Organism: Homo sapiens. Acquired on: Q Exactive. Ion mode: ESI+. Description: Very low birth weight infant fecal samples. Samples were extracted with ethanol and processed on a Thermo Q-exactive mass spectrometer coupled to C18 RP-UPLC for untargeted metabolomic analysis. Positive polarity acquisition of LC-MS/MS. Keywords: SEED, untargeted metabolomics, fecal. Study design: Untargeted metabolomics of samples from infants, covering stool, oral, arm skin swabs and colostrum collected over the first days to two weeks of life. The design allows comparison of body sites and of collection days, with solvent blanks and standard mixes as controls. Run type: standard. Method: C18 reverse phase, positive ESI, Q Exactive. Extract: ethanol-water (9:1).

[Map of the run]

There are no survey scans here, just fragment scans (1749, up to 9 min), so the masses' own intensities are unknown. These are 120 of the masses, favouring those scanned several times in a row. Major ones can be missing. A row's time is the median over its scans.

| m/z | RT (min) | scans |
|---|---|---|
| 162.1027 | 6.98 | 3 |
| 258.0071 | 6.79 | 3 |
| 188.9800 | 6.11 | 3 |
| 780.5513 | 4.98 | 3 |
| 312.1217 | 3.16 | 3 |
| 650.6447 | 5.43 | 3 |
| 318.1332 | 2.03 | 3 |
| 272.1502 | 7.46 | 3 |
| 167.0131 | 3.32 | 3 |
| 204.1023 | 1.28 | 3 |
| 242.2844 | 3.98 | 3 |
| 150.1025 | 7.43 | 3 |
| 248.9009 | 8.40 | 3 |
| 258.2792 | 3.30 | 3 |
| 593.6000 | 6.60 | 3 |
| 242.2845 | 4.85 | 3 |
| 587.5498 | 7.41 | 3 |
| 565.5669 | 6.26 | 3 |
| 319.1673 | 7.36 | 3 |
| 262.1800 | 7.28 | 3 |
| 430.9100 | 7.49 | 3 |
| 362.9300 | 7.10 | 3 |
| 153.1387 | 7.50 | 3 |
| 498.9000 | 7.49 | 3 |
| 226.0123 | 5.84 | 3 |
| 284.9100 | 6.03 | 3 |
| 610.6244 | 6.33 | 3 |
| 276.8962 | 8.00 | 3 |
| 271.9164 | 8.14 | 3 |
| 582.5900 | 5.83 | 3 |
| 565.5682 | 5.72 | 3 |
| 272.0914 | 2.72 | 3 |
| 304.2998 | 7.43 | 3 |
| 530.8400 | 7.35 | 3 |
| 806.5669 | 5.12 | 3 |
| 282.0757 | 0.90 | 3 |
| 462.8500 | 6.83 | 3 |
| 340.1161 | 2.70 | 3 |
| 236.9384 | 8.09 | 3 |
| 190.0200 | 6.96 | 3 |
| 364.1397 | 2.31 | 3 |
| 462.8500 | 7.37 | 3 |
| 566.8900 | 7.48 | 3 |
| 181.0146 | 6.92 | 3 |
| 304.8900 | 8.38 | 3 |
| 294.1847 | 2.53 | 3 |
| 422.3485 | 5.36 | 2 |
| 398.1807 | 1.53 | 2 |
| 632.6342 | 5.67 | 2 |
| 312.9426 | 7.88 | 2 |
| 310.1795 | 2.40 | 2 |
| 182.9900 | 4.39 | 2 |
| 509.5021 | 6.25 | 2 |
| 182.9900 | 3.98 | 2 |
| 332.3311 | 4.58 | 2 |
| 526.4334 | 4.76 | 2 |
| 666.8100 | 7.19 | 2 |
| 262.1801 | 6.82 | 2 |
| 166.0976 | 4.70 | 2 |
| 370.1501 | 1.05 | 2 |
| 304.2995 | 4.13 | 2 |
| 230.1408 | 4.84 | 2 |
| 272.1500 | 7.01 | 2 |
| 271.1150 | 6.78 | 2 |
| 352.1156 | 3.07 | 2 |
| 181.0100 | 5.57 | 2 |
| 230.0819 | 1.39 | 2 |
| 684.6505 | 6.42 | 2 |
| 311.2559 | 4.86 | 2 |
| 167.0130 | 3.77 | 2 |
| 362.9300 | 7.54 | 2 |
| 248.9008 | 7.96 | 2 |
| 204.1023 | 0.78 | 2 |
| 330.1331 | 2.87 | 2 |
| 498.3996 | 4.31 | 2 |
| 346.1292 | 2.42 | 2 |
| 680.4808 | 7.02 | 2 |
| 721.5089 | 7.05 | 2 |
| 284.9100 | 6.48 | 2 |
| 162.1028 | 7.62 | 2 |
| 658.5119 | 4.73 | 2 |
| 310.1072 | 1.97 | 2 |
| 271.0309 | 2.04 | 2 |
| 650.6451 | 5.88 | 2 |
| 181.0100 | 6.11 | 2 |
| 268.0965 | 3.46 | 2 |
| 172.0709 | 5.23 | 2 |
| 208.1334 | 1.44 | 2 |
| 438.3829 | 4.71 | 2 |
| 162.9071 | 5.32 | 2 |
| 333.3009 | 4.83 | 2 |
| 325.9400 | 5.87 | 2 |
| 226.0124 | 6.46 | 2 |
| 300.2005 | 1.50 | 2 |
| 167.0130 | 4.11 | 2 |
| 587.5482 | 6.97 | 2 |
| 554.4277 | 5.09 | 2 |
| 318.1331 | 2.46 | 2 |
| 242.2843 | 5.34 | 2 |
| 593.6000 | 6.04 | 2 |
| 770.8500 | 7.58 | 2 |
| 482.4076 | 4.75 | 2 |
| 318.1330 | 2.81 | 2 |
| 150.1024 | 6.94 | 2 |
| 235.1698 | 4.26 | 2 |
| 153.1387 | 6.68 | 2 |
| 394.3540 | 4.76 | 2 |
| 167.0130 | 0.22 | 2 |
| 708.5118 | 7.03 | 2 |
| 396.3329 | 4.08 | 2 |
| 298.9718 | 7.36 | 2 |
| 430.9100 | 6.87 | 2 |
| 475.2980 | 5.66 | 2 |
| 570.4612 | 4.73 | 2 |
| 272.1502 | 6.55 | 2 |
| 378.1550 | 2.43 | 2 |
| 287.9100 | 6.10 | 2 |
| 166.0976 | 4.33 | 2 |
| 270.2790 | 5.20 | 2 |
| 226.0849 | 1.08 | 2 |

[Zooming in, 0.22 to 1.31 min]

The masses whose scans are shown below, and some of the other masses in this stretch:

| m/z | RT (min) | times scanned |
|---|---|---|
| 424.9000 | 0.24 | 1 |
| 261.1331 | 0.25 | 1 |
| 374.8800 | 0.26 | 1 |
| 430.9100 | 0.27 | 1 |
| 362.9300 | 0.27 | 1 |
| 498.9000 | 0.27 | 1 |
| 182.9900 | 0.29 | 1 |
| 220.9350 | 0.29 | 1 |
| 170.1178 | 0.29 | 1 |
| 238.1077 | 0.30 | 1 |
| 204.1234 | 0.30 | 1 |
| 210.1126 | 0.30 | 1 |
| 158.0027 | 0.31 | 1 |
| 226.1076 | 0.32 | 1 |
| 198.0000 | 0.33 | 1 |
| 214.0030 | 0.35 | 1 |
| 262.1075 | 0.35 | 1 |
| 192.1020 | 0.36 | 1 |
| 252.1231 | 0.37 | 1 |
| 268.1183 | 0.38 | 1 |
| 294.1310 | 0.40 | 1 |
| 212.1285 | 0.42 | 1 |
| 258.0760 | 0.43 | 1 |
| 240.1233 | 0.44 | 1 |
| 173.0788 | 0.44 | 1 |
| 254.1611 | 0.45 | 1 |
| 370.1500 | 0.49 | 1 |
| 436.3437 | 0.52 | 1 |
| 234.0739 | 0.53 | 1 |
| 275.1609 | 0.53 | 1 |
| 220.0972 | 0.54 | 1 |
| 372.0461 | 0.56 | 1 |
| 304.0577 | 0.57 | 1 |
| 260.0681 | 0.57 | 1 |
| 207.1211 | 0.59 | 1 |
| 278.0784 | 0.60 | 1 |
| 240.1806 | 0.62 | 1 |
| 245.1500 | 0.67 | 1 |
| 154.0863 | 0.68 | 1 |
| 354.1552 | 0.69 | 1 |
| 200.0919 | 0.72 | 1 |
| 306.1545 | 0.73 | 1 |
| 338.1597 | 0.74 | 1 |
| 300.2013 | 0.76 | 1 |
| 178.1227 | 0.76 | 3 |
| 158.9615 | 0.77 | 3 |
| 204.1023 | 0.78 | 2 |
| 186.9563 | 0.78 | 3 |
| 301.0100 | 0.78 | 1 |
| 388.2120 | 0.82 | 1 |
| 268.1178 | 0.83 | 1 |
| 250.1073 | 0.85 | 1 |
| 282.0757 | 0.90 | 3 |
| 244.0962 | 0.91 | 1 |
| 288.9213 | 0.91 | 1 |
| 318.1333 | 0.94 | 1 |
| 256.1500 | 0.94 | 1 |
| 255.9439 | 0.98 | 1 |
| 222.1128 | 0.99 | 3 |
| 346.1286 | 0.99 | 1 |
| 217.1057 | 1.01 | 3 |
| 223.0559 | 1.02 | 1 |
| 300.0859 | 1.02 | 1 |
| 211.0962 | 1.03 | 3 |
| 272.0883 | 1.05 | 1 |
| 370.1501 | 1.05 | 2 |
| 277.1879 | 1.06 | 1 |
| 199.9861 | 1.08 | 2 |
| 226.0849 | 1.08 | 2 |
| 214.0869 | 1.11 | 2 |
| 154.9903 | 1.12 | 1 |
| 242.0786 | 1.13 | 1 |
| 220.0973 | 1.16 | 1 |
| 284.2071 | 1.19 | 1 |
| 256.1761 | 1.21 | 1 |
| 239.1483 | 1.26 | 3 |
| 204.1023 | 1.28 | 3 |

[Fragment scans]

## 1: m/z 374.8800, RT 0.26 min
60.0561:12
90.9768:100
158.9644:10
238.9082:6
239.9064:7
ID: Likely inorganic or metal-containing ion.

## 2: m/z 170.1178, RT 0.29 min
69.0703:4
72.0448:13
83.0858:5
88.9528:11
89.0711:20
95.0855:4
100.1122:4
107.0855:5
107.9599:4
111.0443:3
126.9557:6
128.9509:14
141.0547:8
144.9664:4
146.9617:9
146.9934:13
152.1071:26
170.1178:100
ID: Neutral losses: H2O to 152.1071, C3H9N to 111.0443, C2H5NO2 to 95.0855. Assigned product ions: 152.1071 C9H14NO+, 107.0855 C8H11+, 100.1122 C6H14N+, 95.0855 C7H11+, 83.0858 C6H11+, 72.0448 C3H6NO+. Best ion formula, uncertain: C9H16NO2+.

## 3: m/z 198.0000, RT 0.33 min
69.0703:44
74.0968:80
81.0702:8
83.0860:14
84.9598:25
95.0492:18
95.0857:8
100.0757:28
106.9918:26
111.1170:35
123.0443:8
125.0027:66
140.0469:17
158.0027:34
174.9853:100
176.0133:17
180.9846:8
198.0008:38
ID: No annotation.

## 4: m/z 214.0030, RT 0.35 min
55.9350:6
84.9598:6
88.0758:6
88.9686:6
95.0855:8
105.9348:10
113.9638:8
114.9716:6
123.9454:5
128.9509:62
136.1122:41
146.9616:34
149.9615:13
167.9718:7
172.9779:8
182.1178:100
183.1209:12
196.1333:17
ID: Likely inorganic or metal-containing ion.

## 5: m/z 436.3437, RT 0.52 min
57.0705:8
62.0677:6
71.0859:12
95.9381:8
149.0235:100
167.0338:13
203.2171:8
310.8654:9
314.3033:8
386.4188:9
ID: Likely formula C26H42O4 ([M+NH4]+, ion C26H46NO4+). Class: Benzene and substituted derivatives.
Ranked candidates for C26H42O4 [M+NH4]+:
  Dinonyl phthalate, CCCCCCCCCOC(=O)c1ccccc1C(=O)OCCCCCCCCC: 11%
  Octyl decyl phthalate, CCCCCCCCCCOC(=O)c1ccccc1C(=O)OCCCCCCCC: 5%
  1-O-heptyl 2-O-undecyl benzene-1,2-dicarboxylate, CCCCCCCCCCCOC(=O)c1ccccc1C(=O)OCCCCCCC: 4%
  bis(2-ethylheptyl) benzene-1,2-dicarboxylate, CCCCCC(CC)COC(=O)c1ccccc1C(=O)OCC(CC)CCCCC: 3%
  something else: 77%

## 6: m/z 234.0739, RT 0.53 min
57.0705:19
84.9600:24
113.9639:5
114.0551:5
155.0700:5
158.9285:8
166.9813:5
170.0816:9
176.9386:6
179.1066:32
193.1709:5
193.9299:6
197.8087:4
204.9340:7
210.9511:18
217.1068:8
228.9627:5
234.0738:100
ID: Best ion formula, uncertain: C10H13NNaO4+. This ion alone may not settle the call.

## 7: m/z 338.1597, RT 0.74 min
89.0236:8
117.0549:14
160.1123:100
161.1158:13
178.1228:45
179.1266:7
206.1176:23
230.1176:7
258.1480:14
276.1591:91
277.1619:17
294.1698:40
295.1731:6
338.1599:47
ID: Neutral losses: CO2 to 294.1698, C5H8O4 to 206.1176. Likely formula C17H23NO6 ([M+H]+, ion C17H24NO6+).

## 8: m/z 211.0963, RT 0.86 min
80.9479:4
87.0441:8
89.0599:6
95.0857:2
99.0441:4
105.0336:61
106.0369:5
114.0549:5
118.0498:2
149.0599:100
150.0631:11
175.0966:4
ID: Tentatively 2-(2-Hydroxyethoxy)ethyl benzoate, O=C(OCCOCCO)c1ccccc1 or a related isomer (C11H14O4, [M+H]+). Class: Benzene and substituted derivatives.
Ranked candidates for C11H14O4 [M+H]+:
  2-(2-Hydroxyethoxy)ethyl benzoate, O=C(OCCOCCO)c1ccccc1: 43%
  something else: 57%

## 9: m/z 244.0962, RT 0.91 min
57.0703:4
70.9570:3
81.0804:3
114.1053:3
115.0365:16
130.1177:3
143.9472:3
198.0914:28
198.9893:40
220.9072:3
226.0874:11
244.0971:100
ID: Neutral losses: CH2O2 to 198.0914. Composition C14H14NO3+; not identified further. A better scan would help confirm this.

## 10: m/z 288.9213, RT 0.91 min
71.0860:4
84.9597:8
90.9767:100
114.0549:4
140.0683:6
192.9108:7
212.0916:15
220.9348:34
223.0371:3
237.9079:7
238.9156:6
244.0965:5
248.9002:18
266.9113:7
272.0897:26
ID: Likely inorganic or metal-containing ion.

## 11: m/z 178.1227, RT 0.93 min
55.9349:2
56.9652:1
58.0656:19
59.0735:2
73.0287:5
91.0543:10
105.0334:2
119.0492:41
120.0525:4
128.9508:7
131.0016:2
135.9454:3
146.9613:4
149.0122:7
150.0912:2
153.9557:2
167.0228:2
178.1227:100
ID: Neutral losses: C3H9N to 119.0492. Fragments: 150.0912 C9H12NO+, 119.0492 C8H7O+, 105.0334 C7H5O+, 91.0543 C7H7+, 58.0656 C3H8N+. Likely formula C11H16NO ([M]+, ion C11H16NO+).
Ranked candidates for C11H16NO [M]+:
  trimethyl(phenacyl)azanium, C[N+](C)(C)CC(=O)c1ccccc1: 52%
  something else: 48%

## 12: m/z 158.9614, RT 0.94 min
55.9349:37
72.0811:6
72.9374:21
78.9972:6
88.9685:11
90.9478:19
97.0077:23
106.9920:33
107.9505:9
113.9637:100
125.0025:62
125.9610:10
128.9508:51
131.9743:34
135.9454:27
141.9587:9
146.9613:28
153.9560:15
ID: Likely salt cluster ion.

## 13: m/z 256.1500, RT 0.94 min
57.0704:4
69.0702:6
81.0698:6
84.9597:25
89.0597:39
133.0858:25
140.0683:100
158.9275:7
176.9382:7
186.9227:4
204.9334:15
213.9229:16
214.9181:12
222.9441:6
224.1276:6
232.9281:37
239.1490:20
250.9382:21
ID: Fragments with one fitting formula: 89.0597 C4H9O2+, 69.0702 C5H9+. Commonly read as 89.0597 (polyethylene glycol unit), though other structures fit.

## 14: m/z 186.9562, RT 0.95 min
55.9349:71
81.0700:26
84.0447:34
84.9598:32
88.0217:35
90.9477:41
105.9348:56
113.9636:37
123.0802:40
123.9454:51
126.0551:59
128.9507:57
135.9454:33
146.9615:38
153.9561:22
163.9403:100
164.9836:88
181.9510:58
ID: Likely inorganic or metal-containing ion.

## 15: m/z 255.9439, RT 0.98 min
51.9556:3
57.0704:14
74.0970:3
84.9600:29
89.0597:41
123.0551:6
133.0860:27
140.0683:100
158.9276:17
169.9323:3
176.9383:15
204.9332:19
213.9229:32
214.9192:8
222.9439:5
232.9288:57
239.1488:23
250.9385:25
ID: Likely inorganic or metal-containing ion.

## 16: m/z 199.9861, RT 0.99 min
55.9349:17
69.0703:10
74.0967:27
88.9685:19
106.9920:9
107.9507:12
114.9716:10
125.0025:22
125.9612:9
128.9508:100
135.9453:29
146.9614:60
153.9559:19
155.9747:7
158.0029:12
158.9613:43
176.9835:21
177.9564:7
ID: Likely inorganic or metal-containing ion.

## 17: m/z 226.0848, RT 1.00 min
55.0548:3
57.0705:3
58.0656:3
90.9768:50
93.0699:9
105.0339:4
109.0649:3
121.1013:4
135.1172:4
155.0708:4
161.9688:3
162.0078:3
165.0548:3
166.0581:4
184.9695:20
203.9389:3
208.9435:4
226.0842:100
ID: Fragments with one fitting formula: 155.0708 C8H11O3+, 109.0649 C7H9O+, 93.0699 C7H9+, 57.0705 C4H9+, 55.0548 C4H7+.

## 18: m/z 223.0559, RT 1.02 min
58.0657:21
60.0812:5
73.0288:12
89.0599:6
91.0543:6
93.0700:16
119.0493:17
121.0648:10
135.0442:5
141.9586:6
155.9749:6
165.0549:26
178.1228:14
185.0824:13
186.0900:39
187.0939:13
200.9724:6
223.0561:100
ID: Fragments with one fitting formula: 93.0700 C7H9+, 91.0543 C7H7+, 58.0657 C3H8N+.

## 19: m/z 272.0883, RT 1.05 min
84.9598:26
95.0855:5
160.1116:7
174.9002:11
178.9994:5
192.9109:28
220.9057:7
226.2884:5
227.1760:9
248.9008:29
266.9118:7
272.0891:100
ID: Likely inorganic or metal-containing ion.

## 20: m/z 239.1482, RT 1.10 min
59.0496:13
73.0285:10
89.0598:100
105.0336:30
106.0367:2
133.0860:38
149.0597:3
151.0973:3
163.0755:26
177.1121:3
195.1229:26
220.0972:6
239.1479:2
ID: [M+H]+ of C10H22O6; probably pentaethylene glycol, OCCOCCOCCOCCOCCO or a near isomer. Class: Organooxygen compounds.
Ranked candidates for C10H22O6 [M+H]+:
  pentaethylene glycol, OCCOCCOCCOCCOCCO: 46%
  something else: 54%

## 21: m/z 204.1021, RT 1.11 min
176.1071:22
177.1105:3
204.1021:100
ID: Neutral losses: CO to 176.1071. Best ion formula, uncertain: C12H14NO2+.

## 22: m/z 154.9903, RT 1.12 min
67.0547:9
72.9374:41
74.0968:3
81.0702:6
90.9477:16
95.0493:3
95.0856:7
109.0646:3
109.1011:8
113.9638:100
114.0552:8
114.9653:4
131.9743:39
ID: Likely inorganic or metal-containing ion.

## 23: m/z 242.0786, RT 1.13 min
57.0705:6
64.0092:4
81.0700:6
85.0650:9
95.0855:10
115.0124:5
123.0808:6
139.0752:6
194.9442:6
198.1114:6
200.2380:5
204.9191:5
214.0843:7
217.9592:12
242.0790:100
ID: Neutral losses: CO to 214.0843. Best ion formula, uncertain: C9H17KNO4+. This ion alone may not settle the call.

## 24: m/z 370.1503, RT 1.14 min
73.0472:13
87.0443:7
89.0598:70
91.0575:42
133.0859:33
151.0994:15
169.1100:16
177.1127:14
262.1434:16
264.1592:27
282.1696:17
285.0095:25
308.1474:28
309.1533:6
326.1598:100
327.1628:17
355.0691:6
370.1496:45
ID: Neutral losses: CO2 to 326.1598. Fragments with one fitting formula: 89.0598 C4H9O2+, 87.0443 C4H7O2+. Commonly read as 89.0598 (polyethylene glycol unit), though other structures fit.

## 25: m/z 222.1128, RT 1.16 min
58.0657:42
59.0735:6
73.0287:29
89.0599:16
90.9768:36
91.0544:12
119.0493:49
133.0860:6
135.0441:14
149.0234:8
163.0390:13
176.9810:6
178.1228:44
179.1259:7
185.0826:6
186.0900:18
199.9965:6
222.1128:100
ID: Neutral losses: CO2 to 178.1228, C3H9N to 163.0390. Best ion formula, uncertain: C12H16NO3+.

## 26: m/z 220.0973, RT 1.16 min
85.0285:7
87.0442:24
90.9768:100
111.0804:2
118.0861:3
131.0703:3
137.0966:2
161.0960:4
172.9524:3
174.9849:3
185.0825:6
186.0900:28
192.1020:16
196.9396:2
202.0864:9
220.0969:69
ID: Neutral losses: CO to 192.1020. Composition C12H14NO3+; not identified further. A better scan would help confirm this.

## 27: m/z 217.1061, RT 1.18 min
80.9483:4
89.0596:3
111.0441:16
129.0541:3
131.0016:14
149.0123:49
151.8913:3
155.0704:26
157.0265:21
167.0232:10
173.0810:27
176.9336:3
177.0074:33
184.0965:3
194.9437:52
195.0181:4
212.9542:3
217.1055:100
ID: Best ion formula, uncertain: C9H14N4NaO+. A better scan would help confirm this.

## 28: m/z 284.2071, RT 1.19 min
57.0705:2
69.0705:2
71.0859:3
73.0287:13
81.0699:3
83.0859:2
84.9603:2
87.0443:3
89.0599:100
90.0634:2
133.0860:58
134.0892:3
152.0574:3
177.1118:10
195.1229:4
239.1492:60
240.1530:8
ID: Neutral losses: C2H7N to 239.1492. Tentatively 3,6,9,12,15-Pentaoxaheptadecan-1-ol, CCOCCOCCOCCOCCOCCO (C12H26O6, [M+NH4]+). Class: Organooxygen compounds.
Ranked candidates for C12H26O6 [M+NH4]+:
  3,6,9,12,15-Pentaoxaheptadecan-1-ol, CCOCCOCCOCCOCCOCCO: 55%
  something else: 45%

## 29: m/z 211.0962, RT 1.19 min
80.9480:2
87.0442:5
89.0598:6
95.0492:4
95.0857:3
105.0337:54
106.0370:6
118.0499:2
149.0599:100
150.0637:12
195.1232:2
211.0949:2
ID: Assigned product ions: 149.0599 C9H9O2+, 105.0337 C7H5O+, 95.0492 C6H7O+, 89.0598 C4H9O2+, 87.0442 C4H7O2+. Tentatively 2-(2-Hydroxyethoxy)ethyl benzoate, O=C(OCCOCCO)c1ccccc1 or a related isomer (C11H14O4, [M+H]+).
Ranked candidates for C11H14O4 [M+H]+:
  2-(2-Hydroxyethoxy)ethyl benzoate, O=C(OCCOCCO)c1ccccc1: 44%
  something else: 56%

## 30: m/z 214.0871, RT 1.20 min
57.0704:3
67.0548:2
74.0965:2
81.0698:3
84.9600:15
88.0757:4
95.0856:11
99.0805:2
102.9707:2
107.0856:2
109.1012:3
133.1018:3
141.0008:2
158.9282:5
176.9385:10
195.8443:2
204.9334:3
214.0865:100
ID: Fragments with one fitting formula: 88.0757 C4H10NO+, 81.0698 C6H9+, 74.0965 C4H12N+, 67.0548 C5H7+, 57.0704 C4H9+.

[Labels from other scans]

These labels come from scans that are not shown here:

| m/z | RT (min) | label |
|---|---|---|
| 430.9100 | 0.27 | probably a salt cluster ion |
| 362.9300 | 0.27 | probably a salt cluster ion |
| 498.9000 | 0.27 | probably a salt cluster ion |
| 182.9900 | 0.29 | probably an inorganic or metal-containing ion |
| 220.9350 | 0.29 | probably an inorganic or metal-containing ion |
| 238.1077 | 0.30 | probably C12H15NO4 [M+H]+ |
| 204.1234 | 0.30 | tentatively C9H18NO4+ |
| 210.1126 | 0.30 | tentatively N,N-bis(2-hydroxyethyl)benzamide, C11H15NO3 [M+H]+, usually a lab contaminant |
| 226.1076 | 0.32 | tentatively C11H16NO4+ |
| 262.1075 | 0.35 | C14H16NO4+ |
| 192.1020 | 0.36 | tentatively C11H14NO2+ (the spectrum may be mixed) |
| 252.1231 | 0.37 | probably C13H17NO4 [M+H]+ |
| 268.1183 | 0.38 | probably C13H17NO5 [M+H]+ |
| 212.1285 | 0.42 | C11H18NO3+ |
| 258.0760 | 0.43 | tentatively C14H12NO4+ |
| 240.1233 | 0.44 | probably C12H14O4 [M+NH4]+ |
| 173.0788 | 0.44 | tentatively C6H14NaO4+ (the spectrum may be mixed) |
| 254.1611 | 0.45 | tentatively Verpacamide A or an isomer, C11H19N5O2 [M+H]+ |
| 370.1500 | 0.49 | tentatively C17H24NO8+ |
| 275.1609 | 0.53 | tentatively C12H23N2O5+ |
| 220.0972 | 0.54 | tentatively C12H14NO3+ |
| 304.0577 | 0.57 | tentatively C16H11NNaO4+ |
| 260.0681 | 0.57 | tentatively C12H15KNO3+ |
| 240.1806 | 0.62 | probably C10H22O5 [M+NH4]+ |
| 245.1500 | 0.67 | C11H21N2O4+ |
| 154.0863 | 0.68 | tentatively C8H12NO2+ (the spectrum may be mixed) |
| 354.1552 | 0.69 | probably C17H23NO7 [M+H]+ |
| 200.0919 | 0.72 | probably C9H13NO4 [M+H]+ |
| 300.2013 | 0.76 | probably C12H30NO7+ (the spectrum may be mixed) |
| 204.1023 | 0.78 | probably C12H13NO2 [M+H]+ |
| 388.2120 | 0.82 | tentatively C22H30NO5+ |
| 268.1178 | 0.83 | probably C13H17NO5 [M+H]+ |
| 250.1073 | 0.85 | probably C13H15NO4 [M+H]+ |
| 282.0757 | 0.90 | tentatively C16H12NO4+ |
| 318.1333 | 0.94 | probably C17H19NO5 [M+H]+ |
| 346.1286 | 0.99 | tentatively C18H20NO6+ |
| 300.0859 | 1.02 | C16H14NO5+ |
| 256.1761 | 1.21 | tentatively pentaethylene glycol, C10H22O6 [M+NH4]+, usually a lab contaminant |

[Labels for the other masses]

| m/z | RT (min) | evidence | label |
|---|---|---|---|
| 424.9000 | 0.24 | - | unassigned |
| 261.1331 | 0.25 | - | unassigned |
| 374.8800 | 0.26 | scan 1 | probably an inorganic or metal-containing ion |
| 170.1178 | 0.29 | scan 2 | tentatively C9H16NO2+ |
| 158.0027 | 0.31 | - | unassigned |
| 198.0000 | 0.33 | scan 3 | unassigned |
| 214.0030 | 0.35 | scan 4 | probably an inorganic or metal-containing ion |
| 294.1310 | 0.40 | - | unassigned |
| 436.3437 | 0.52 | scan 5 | probably C26H42O4 [M+NH4]+ |
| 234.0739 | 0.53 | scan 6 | tentatively C10H13NNaO4+ |
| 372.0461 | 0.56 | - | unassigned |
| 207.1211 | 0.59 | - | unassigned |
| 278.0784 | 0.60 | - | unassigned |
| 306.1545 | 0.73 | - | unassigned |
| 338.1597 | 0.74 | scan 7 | probably C17H23NO6 [M+H]+ |
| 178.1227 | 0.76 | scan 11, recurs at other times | probably C11H16NO [M]+ (perhaps background, or a peak's tail) |
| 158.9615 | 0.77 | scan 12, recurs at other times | probably a salt cluster ion (perhaps background, or a peak's tail) |
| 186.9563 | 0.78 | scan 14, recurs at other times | probably an inorganic or metal-containing ion (perhaps background, or a peak's tail) |
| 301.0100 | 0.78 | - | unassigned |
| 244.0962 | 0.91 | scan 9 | probably C14H14NO3+ |
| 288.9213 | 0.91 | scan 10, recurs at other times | probably an inorganic or metal-containing ion (perhaps background, or a peak's tail) |
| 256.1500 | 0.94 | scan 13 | unassigned |
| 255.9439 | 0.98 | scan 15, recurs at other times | probably an inorganic or metal-containing ion (perhaps background, or a peak's tail) |
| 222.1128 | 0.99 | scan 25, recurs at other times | tentatively C12H16NO3+ (perhaps background, or a peak's tail) |
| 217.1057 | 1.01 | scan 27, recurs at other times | tentatively C9H14N4NaO+ (perhaps background, or a peak's tail) |
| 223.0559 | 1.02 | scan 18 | unassigned |
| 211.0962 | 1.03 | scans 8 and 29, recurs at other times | tentatively 2-(2-Hydroxyethoxy)ethyl benzoate or an isomer, C11H14O4 [M+H]+, usually a lab contaminant (perhaps background, or a peak's tail) |
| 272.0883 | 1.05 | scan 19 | probably an inorganic or metal-containing ion |
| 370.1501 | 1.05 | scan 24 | unassigned |
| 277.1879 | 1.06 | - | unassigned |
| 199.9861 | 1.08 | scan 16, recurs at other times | probably an inorganic or metal-containing ion (perhaps background, or a peak's tail) |
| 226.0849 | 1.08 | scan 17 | unassigned |
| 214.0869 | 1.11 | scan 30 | unassigned |
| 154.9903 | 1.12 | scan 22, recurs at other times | probably an inorganic or metal-containing ion (perhaps background, or a peak's tail) |
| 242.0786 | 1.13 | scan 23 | tentatively C9H17KNO4+ |
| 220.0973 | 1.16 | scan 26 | probably C12H14NO3+ |
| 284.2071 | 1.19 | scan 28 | tentatively 3,6,9,12,15-Pentaoxaheptadecan-1-ol, C12H26O6 [M+NH4]+, usually a lab contaminant |
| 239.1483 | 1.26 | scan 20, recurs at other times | likely pentaethylene glycol or an isomer, C10H22O6 [M+H]+, usually a lab contaminant (perhaps background, or a peak's tail) |
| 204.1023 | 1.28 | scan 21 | tentatively C12H14NO2+ |